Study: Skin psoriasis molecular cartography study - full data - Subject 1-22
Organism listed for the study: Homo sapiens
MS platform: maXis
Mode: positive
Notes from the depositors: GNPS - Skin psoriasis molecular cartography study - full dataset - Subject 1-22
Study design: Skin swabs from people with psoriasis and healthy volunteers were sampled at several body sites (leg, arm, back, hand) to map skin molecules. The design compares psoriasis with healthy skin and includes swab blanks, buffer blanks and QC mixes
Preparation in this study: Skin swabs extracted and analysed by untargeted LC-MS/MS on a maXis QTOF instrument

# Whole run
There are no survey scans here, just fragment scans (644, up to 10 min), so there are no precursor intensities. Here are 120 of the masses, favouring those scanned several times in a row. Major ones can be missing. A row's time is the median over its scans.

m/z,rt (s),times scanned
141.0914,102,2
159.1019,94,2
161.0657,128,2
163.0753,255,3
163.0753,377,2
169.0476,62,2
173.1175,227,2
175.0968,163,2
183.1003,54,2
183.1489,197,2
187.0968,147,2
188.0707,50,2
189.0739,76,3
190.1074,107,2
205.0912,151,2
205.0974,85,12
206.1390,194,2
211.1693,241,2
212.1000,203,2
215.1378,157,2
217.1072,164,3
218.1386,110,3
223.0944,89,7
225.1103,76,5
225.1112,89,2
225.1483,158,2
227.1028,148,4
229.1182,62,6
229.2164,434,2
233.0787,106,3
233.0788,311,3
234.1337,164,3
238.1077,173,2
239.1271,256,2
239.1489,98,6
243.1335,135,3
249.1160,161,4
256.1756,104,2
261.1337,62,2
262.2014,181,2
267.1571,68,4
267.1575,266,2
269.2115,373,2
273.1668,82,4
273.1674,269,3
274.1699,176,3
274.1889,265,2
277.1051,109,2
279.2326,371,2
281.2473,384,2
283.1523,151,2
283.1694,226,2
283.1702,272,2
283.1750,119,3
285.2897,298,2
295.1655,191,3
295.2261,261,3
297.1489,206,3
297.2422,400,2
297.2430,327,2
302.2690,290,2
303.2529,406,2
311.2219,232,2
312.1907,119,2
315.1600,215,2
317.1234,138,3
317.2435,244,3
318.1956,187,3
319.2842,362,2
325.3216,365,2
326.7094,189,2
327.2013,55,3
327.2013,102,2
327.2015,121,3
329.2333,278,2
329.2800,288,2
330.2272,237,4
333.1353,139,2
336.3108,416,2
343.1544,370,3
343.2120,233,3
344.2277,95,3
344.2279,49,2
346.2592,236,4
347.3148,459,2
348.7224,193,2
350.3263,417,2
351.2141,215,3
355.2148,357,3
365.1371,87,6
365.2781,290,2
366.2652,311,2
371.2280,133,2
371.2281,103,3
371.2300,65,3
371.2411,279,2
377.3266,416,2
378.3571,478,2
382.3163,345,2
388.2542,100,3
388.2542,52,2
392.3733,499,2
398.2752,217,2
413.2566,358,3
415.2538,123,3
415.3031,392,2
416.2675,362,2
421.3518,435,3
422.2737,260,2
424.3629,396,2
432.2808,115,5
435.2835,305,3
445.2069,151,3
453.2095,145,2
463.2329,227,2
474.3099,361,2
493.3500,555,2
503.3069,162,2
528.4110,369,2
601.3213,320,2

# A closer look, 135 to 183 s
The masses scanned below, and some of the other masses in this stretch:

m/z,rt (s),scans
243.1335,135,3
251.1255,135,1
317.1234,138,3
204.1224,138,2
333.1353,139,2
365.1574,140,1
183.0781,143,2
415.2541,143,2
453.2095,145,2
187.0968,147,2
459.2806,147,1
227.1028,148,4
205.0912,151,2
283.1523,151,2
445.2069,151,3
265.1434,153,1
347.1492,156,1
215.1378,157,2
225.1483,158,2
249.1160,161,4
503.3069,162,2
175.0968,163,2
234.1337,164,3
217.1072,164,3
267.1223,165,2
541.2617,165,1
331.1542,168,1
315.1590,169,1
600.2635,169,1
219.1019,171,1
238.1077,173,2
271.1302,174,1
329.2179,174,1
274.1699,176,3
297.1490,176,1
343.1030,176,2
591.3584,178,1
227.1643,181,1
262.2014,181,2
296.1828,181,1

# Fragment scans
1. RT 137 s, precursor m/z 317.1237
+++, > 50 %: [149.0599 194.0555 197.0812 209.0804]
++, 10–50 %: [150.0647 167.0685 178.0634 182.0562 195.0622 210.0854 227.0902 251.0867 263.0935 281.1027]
C14H21O8+; most likely C14H20O8 as [M+H]+. No structure assigned.
Peak assignments:
  149.0599 C9H9O2+
  178.0634 C10H10O3+•
  182.0562 C9H10O4+•
  197.0812 C10H13O4+
  209.0804 C11H13O4+
  227.0902 C11H15O5+ loss of C3H6O3
  263.0935 C14H15O5+ loss of 3 H2O
  281.1027 C14H17O6+ loss of 2 H2O

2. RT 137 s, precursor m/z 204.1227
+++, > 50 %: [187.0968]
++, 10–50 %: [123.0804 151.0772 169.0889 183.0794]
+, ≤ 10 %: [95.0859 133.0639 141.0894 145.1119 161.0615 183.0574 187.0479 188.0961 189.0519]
C9H18NO4+; most likely C9H14O4 as [M+NH4]+. No structure assigned. This scan alone may not settle the call.
Peak assignments:
  95.0859 C7H11+
  123.0804 C8H11O+
  133.0639 C9H9O+
  187.0968 C9H15O4+ loss of NH3

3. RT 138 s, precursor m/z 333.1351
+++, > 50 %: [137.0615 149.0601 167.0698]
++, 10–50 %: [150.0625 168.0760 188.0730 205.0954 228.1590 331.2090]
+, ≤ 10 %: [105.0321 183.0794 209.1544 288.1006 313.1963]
Best ion formula, uncertain: C18H21O6+. This scan alone may not settle the call.

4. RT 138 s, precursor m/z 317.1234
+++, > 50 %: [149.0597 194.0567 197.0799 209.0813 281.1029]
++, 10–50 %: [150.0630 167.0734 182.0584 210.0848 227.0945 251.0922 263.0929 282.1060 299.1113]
C14H21O8+; most likely C14H20O8 as [M+H]+. No structure assigned.
Peak assignments:
  149.0597 C9H9O2+
  182.0584 C9H10O4+•
  194.0567 C10H10O4+•
  197.0799 C10H13O4+
  209.0813 C11H13O4+
  251.0922 C13H15O5+
  263.0929 C14H15O5+ loss of 3 H2O
  281.1029 C14H17O6+ loss of 2 H2O
  299.1113 C14H19O7+ loss of H2O

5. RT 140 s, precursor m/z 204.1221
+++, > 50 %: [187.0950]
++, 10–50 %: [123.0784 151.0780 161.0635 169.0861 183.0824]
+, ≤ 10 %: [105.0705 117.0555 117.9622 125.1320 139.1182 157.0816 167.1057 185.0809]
Composition C9H18NO4+; not identified further.

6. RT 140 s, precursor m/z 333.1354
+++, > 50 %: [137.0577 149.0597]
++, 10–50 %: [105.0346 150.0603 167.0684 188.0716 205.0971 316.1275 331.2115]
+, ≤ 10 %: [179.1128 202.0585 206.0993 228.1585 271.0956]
Best ion formula, uncertain: C18H21O6+. This scan alone may not settle the call. Some main peaks are unassigned, so the spectrum may be mixed.

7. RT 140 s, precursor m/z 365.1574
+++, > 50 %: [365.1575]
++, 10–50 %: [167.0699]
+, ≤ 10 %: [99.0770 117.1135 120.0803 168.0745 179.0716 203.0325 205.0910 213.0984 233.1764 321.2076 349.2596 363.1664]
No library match. No confident formula. Low-mass fragments fit 117.1135 C4H13N4+.

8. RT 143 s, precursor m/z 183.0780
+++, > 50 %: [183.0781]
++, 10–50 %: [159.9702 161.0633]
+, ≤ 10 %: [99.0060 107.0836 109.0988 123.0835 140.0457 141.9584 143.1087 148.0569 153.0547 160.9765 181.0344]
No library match. No confident formula.

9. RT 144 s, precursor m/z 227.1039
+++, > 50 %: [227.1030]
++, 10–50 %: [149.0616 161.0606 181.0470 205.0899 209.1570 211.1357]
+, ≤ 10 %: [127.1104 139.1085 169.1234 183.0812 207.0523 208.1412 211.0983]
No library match. No confident formula.

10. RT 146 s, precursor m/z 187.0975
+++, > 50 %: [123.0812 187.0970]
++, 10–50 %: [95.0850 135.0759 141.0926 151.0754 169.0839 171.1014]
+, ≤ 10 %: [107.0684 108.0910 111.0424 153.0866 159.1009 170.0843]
Composition C9H15O4+; not identified further. This scan alone may not settle the call.

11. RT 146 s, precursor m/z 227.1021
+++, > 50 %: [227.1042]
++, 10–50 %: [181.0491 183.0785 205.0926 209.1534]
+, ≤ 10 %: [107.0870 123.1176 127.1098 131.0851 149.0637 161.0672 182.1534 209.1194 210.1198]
Best ion formula, uncertain: C10H15N2O4+. This spectrum alone may not be enough to confirm it.

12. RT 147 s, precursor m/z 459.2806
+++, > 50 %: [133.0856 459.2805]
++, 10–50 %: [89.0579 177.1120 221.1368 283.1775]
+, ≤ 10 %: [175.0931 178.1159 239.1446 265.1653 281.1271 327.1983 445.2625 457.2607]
[M+H]+ of C20H42O11, probably decaethylene glycol, OCCOCCOCCOCCOCCOCCOCCOCCOCCOCCO. Likely class: Organooxygen compounds.
Candidates for C20H42O11 [M+H]+, with the chance of each:
  decaethylene glycol, OCCOCCOCCOCCOCCOCCOCCOCCOCCOCCO, p=0.90
  other, p=0.10
Peak assignments:
  133.0856 C6H13O3+ (piece *CCOCCOCCO)
  177.1120 C8H17O4+ (piece *CCOCCOCCOCCO)
  221.1368 C10H21O5+ (piece *CCOCCOCCOCCOCCO)
  239.1446 C17H19O+
  265.1653 C12H25O6+ (piece *CCOCCOCCOCCOCCOCCO)
  283.1775 C12H27O7+ (piece *OCCOCCOCCOCCOCCOCCO)
  445.2625 C19H41O11+ loss of CH2
  459.2805 precursor

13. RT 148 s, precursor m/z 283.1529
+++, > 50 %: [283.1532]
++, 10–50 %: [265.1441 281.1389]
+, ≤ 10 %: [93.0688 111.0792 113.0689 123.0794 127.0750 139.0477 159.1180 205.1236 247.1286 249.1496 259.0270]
C15H23O5+; most likely C15H22O5 as [M+H]+. No structure assigned.

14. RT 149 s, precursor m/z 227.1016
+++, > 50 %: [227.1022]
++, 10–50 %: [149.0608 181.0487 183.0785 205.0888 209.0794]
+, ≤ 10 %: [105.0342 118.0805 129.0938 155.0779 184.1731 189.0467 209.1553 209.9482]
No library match. No confident formula.

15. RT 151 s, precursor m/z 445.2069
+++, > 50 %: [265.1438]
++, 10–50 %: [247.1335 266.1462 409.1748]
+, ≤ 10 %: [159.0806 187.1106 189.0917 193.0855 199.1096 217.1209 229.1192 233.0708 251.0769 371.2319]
[M+H]+ of C21H32O10; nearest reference CC(C=CC1(O)C2(C)COC1(C)CC(OC1OC(CO)C(O)C(O)C1O)C2)=CC(=O)O, or a close isomer. Class: Prenol lipids.
Peak assignments:
  187.1106 C13H15O+
  193.0855 C11H13O3+
  217.1209 C14H17O2+
  247.1335 C15H19O3+
  265.1438 C15H21O4+

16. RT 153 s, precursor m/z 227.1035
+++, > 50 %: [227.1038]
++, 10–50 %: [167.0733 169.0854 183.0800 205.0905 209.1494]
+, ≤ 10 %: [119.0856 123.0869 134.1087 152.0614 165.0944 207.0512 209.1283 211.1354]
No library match. No confident formula. Low-mass fragments fit 119.0856 C9H11+.

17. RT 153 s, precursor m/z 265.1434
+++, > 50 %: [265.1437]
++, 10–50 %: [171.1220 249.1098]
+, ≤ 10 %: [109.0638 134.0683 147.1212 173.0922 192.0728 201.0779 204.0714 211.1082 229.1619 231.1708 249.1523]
Best ion formula, uncertain: C15H21O4+.

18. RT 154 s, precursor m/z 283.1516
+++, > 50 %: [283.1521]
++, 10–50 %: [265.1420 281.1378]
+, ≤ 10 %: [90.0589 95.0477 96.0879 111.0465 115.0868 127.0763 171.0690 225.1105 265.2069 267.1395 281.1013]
Best ion formula, uncertain: C15H23O5+. This scan alone may not settle the call.

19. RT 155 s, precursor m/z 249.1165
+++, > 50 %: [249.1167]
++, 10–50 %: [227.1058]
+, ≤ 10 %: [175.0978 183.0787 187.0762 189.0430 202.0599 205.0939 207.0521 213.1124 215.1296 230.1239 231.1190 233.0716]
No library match. No confident formula. Neutral losses: H2S to 215.1296.

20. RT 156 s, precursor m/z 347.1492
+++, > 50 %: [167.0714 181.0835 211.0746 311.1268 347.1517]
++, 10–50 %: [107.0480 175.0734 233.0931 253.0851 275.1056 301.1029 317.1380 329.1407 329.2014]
C19H23O6+; most likely C19H22O6 as [M+H]+. No structure assigned.
Peak assignments:
  107.0480 C7H7O+
  167.0714 C9H11O3+
  211.0746 C14H11O2+
  253.0851 C16H13O3+
  275.1056 C19H15O2+
  311.1268 C19H19O4+ loss of 2 H2O
  317.1380 C18H21O5+ loss of CH2O
  329.1407 C19H21O5+ loss of H2O
  347.1517 precursor

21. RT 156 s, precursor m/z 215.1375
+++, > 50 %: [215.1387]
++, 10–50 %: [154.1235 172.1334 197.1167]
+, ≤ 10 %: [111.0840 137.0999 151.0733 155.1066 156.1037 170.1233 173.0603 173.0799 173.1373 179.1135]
Composition C10H19N2O3+; not identified further. This scan alone may not settle the call.

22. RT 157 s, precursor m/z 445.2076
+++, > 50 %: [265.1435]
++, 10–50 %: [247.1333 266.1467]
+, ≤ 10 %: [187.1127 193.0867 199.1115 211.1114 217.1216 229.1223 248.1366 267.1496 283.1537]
C21H32O10, [M+H]+, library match (level 2). SMILES CC(C=CC1(O)C2(C)COC1(C)CC(OC1OC(CO)C(O)C(O)C1O)C2)=CC(=O)O Regioisomers cannot be ruled out by MS2.
Peak assignments:
  187.1127 C13H15O+
  193.0867 C11H13O3+
  199.1115 C14H15O+
  211.1114 C15H15O+
  217.1216 C14H17O2+
  229.1223 C15H17O2+
  247.1333 C15H19O3+
  265.1435 C15H21O4+

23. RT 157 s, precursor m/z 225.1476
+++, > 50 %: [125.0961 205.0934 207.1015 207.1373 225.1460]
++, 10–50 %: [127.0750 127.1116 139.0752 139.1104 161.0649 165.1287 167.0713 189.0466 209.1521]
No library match. No confident formula. Neutral losses: H2O to 207.1373.

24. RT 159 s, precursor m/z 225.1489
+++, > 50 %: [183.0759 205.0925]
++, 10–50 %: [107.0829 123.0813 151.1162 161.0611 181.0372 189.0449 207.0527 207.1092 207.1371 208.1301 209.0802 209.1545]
Best ion formula, uncertain: C13H21O3+. Some main peaks are unassigned, so the spectrum may be mixed.

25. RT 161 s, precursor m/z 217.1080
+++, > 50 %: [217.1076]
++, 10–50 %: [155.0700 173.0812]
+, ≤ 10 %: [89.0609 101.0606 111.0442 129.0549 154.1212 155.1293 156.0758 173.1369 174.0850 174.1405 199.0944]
Tentatively Lactone G (AA-DEG), O=C1CCCCC(=O)OCCOCCO1 (C10H16O5, [M+H]+). This scan alone may not settle the call.
Candidates for C10H16O5 [M+H]+, with the chance of each:
  Lactone G (AA-DEG), O=C1CCCCC(=O)OCCOCCO1, p=0.56
  other, p=0.44
Peak assignments:
  89.0609 C4H9O2+
  101.0606 C5H9O2+
  111.0442 C6H7O2+
  129.0549 C6H9O3+ loss of C4H8O2
  155.0700 C8H11O3+ loss of C2H6O2
  173.0812 C8H13O4+ loss of C2H4O
  217.1076 precursor

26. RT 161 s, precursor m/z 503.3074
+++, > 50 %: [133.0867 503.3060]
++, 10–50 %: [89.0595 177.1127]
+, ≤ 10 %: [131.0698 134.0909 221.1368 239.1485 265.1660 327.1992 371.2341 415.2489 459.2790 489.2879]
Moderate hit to undecaethylene glycol, OCCOCCOCCOCCOCCOCCOCCOCCOCCOCCOCCO; C22H46O12 as [M+H]+. The formula is firmer than the structure.
Peak assignments:
  89.0595 C4H9O2+
  131.0698 C6H11O3+
  133.0867 C6H13O3+
  177.1127 C8H17O4+
  221.1368 C10H21O5+
  239.1485 C10H23O6+
  265.1660 C12H25O6+
  327.1992 C14H31O8+
  503.3060 precursor

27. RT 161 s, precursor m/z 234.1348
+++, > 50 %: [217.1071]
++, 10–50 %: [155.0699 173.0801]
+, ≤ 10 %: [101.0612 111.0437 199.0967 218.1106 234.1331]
Comes out with scan 25, and together they fit one molecule, C10H16O5, as [M+H]+ there and [M+NH4]+ here. So this ion is probably C10H20NO5+.
Peak assignments:
  111.0437 C6H7O2+
  155.0699 C8H11O3+
  173.0801 C8H13O4+ loss of C2H7NO
  217.1071 C10H17O5+ loss of NH3
  234.1331 precursor

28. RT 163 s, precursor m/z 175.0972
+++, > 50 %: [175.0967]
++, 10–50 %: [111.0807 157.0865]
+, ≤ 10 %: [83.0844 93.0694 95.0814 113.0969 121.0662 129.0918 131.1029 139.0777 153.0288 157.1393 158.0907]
[M+H]+ of C8H14O4, probably Suberic acid, O=C(O)CCCCCCC(=O)O.
Candidates for C8H14O4 [M+H]+, with the chance of each:
  Suberic acid, O=C(O)CCCCCCC(=O)O, p=0.78
  other, p=0.22
Peak assignments:
  83.0844 C6H11+ loss of C2H4O4
  111.0807 C7H11O+ loss of CH2O2 + H2O
  129.0918 C7H13O2+ loss of CH2O2
  157.0865 C8H13O3+ loss of H2O
  175.0967 precursor

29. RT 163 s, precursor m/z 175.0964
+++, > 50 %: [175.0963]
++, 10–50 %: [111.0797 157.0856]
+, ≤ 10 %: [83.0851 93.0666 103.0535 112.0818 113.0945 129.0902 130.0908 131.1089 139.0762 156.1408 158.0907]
Tentatively Suberic acid, O=C(O)CCCCCCC(=O)O (C8H14O4, [M+H]+).
Candidates for C8H14O4 [M+H]+, with the chance of each:
  Suberic acid, O=C(O)CCCCCCC(=O)O, p=0.59
  other, p=0.41
Peak assignments:
  83.0851 C6H11+ loss of C2H4O4
  103.0535 C8H7+
  111.0797 C7H11O+ loss of CH2O2 + H2O
  129.0902 C7H13O2+ loss of CH2O2
  139.0762 C8H11O2+ loss of 2 H2O
  157.0856 C8H13O3+ loss of H2O
  175.0963 precursor

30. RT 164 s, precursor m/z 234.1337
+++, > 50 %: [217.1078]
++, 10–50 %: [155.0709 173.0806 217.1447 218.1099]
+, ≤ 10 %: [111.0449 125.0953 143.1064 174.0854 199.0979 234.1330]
Comes out with scan 25, and the two masses fit one molecule, C10H16O5, as [M+H]+ there and [M+NH4]+ here. That would make the ion C10H20NO5+.
Peak assignments:
  111.0449 C6H7O2+
  125.0953 C8H13O+
  143.1064 C8H15O2+ loss of C2H5NO3
  155.0709 C8H11O3+
  173.0806 C8H13O4+ loss of C2H7NO
  217.1078 C10H17O5+ loss of NH3
  234.1330 precursor

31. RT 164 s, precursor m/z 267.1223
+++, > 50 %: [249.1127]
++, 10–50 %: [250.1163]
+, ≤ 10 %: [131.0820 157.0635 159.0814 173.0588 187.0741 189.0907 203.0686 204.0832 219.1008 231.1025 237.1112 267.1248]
C14H19O5+; most likely C14H18O5 as [M+H]+. No structure assigned.
Peak assignments:
  159.0814 C11H11O+
  173.0588 C11H9O2+
  187.0741 C12H11O2+
  189.0907 C12H13O2+ loss of C2H6O3
  219.1008 C13H15O3+ loss of CH4O2
  231.1025 C14H15O3+ loss of 2 H2O
  237.1112 C13H17O4+ loss of CH2O
  249.1127 C14H17O4+ loss of H2O
  267.1248 precursor

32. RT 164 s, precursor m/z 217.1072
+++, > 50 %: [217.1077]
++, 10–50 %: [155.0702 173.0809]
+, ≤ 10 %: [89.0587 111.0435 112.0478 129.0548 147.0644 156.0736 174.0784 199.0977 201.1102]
Composition C10H17O5+; not identified further. This scan alone may not settle the call.
Peak assignments:
  89.0587 C4H9O2+
  111.0435 C6H7O2+
  129.0548 C6H9O3+ loss of C4H8O2
  155.0702 C8H11O3+ loss of C2H6O2
  173.0809 C8H13O4+ loss of C2H4O
  199.0977 C10H15O4+ loss of H2O
  217.1077 precursor

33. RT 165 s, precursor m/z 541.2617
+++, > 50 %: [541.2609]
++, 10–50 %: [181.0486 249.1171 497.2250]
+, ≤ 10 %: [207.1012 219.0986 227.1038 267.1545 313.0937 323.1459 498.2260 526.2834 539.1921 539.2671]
Appears at about the same time as scan 26, and the two masses fit one molecule, C22H46O12, as [M+H]+ there and [M+K]+ here. So this ion is probably C22H46KO12+.

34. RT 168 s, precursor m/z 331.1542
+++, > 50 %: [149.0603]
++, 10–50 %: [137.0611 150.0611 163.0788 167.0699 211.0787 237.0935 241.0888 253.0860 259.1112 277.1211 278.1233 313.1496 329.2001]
C19H23O5+; most likely C19H22O5 as [M+H]+. No structure assigned.
Peak assignments:
  149.0603 C9H9O2+
  167.0699 C9H11O3+
  253.0860 C16H13O3+
  259.1112 C19H15O+
  277.1211 C19H17O2+ loss of 3 H2O

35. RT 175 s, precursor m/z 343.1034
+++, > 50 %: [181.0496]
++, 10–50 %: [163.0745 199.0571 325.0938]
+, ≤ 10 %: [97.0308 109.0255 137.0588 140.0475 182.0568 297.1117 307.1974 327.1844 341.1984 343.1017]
Composition C15H19O9+; not identified further.
Peak assignments:
  163.0745 C10H11O2+
  181.0496 C9H9O4+
  325.0938 C15H17O8+ loss of H2O
  343.1017 precursor

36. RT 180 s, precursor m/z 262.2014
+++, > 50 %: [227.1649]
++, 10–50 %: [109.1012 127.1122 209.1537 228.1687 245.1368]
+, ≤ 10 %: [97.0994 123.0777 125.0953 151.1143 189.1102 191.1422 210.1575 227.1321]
C13H28NO4+; most likely C13H24O4 as [M+NH4]+. No structure assigned.
Peak assignments:
  109.1012 C8H13+
  125.0953 C8H13O+
  127.1122 C8H15O+
  191.1422 C13H19O+
  209.1537 C13H21O2+ loss of 2 H2O + NH3
  227.1649 C13H23O3+ loss of H2O + NH3

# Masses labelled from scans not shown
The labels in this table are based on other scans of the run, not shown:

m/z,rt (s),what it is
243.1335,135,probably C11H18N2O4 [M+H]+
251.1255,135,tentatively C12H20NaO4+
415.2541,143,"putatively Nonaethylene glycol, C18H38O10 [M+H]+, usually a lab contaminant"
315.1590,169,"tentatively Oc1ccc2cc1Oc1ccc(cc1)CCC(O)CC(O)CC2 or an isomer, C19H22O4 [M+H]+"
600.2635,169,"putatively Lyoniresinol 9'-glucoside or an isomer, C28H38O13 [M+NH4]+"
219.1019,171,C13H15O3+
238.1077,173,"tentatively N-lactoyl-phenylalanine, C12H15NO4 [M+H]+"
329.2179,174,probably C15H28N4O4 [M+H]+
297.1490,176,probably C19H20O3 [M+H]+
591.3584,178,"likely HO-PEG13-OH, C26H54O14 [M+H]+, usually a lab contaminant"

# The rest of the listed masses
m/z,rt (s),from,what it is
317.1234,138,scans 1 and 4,probably C14H20O8 [M+H]+
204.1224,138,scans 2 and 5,probably C9H14O4 [M+NH4]+
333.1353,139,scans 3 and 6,tentatively C18H21O6+
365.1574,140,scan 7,unassigned
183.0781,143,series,"probably an ethoxylated polymer, one of a series with steps of C2H4O"
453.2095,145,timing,"probably [M+K]+ of the molecule that gives 415.2541 (putatively Nonaethylene glycol), usually a lab contaminant"
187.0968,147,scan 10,probably C9H15O4+
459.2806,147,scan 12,"likely decaethylene glycol, C20H42O11 [M+H]+, usually a lab contaminant"
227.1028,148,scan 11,tentatively C10H15N2O4+
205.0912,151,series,"probably an ethoxylated polymer, one of a series with steps of C2H4O"
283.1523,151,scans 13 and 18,probably C15H22O5 [M+H]+
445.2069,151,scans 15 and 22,"putatively CC(C=CC1(O)C2(C)COC1(C)CC(OC1OC(CO)C(O)C(O)C1O)C2)=CC(=O)O or an isomer, C21H32O10 [M+H]+"
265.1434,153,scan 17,tentatively C15H21O4+
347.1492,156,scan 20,probably C19H22O6 [M+H]+
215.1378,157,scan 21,probably C10H19N2O3+
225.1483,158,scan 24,tentatively C13H21O3+ (the spectrum may be mixed)
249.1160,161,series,"probably an ethoxylated polymer, one of a series with steps of C2H4O"
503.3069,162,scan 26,"tentatively undecaethylene glycol or an isomer, C22H46O12 [M+H]+, usually a lab contaminant"
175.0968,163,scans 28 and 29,"likely Suberic acid, C8H14O4 [M+H]+"
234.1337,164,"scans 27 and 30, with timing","probably [M+NH4]+ of the molecule that gives 217.1072 (tentatively Lactone G (AA-DEG)), usually a lab contaminant"
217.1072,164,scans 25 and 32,"tentatively Lactone G (AA-DEG), C10H16O5 [M+H]+, usually a lab contaminant"
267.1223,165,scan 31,probably C14H18O5 [M+H]+
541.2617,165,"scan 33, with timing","probably [M+K]+ of the molecule that gives 503.3069 (tentatively undecaethylene glycol or an isomer), usually a lab contaminant"
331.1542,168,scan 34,probably C19H22O5 [M+H]+
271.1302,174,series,"probably an ethoxylated polymer, one of a series with steps of C2H4O"
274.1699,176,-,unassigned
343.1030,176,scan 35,C15H19O9+
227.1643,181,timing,probably [M+H-H2O]+ of the molecule that gives 262.2014 (C13H24O4)
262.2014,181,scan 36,probably C13H24O4 [M+NH4]+
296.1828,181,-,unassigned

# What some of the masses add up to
- At 143 s, 2 masses probably come from one molecule, putatively Nonaethylene glycol (C18H38O10), usually a lab contaminant: 415.2541 [M+H]+ and 453.2095 [M+K]+.
- At 162 s, 2 masses probably come from one molecule, tentatively undecaethylene glycol or an isomer (C22H46O12), usually a lab contaminant: 503.3069 [M+H]+ and 541.2617 [M+K]+.
- At 164 s, 2 masses probably come from one molecule, tentatively Lactone G (AA-DEG) (C10H16O5), usually a lab contaminant: 217.1072 [M+H]+ and 234.1337 [M+NH4]+.
- At 181 s, 2 masses probably come from one molecule, C13H24O4: 262.2014 [M+NH4]+ and 227.1643 [M+H-H2O]+.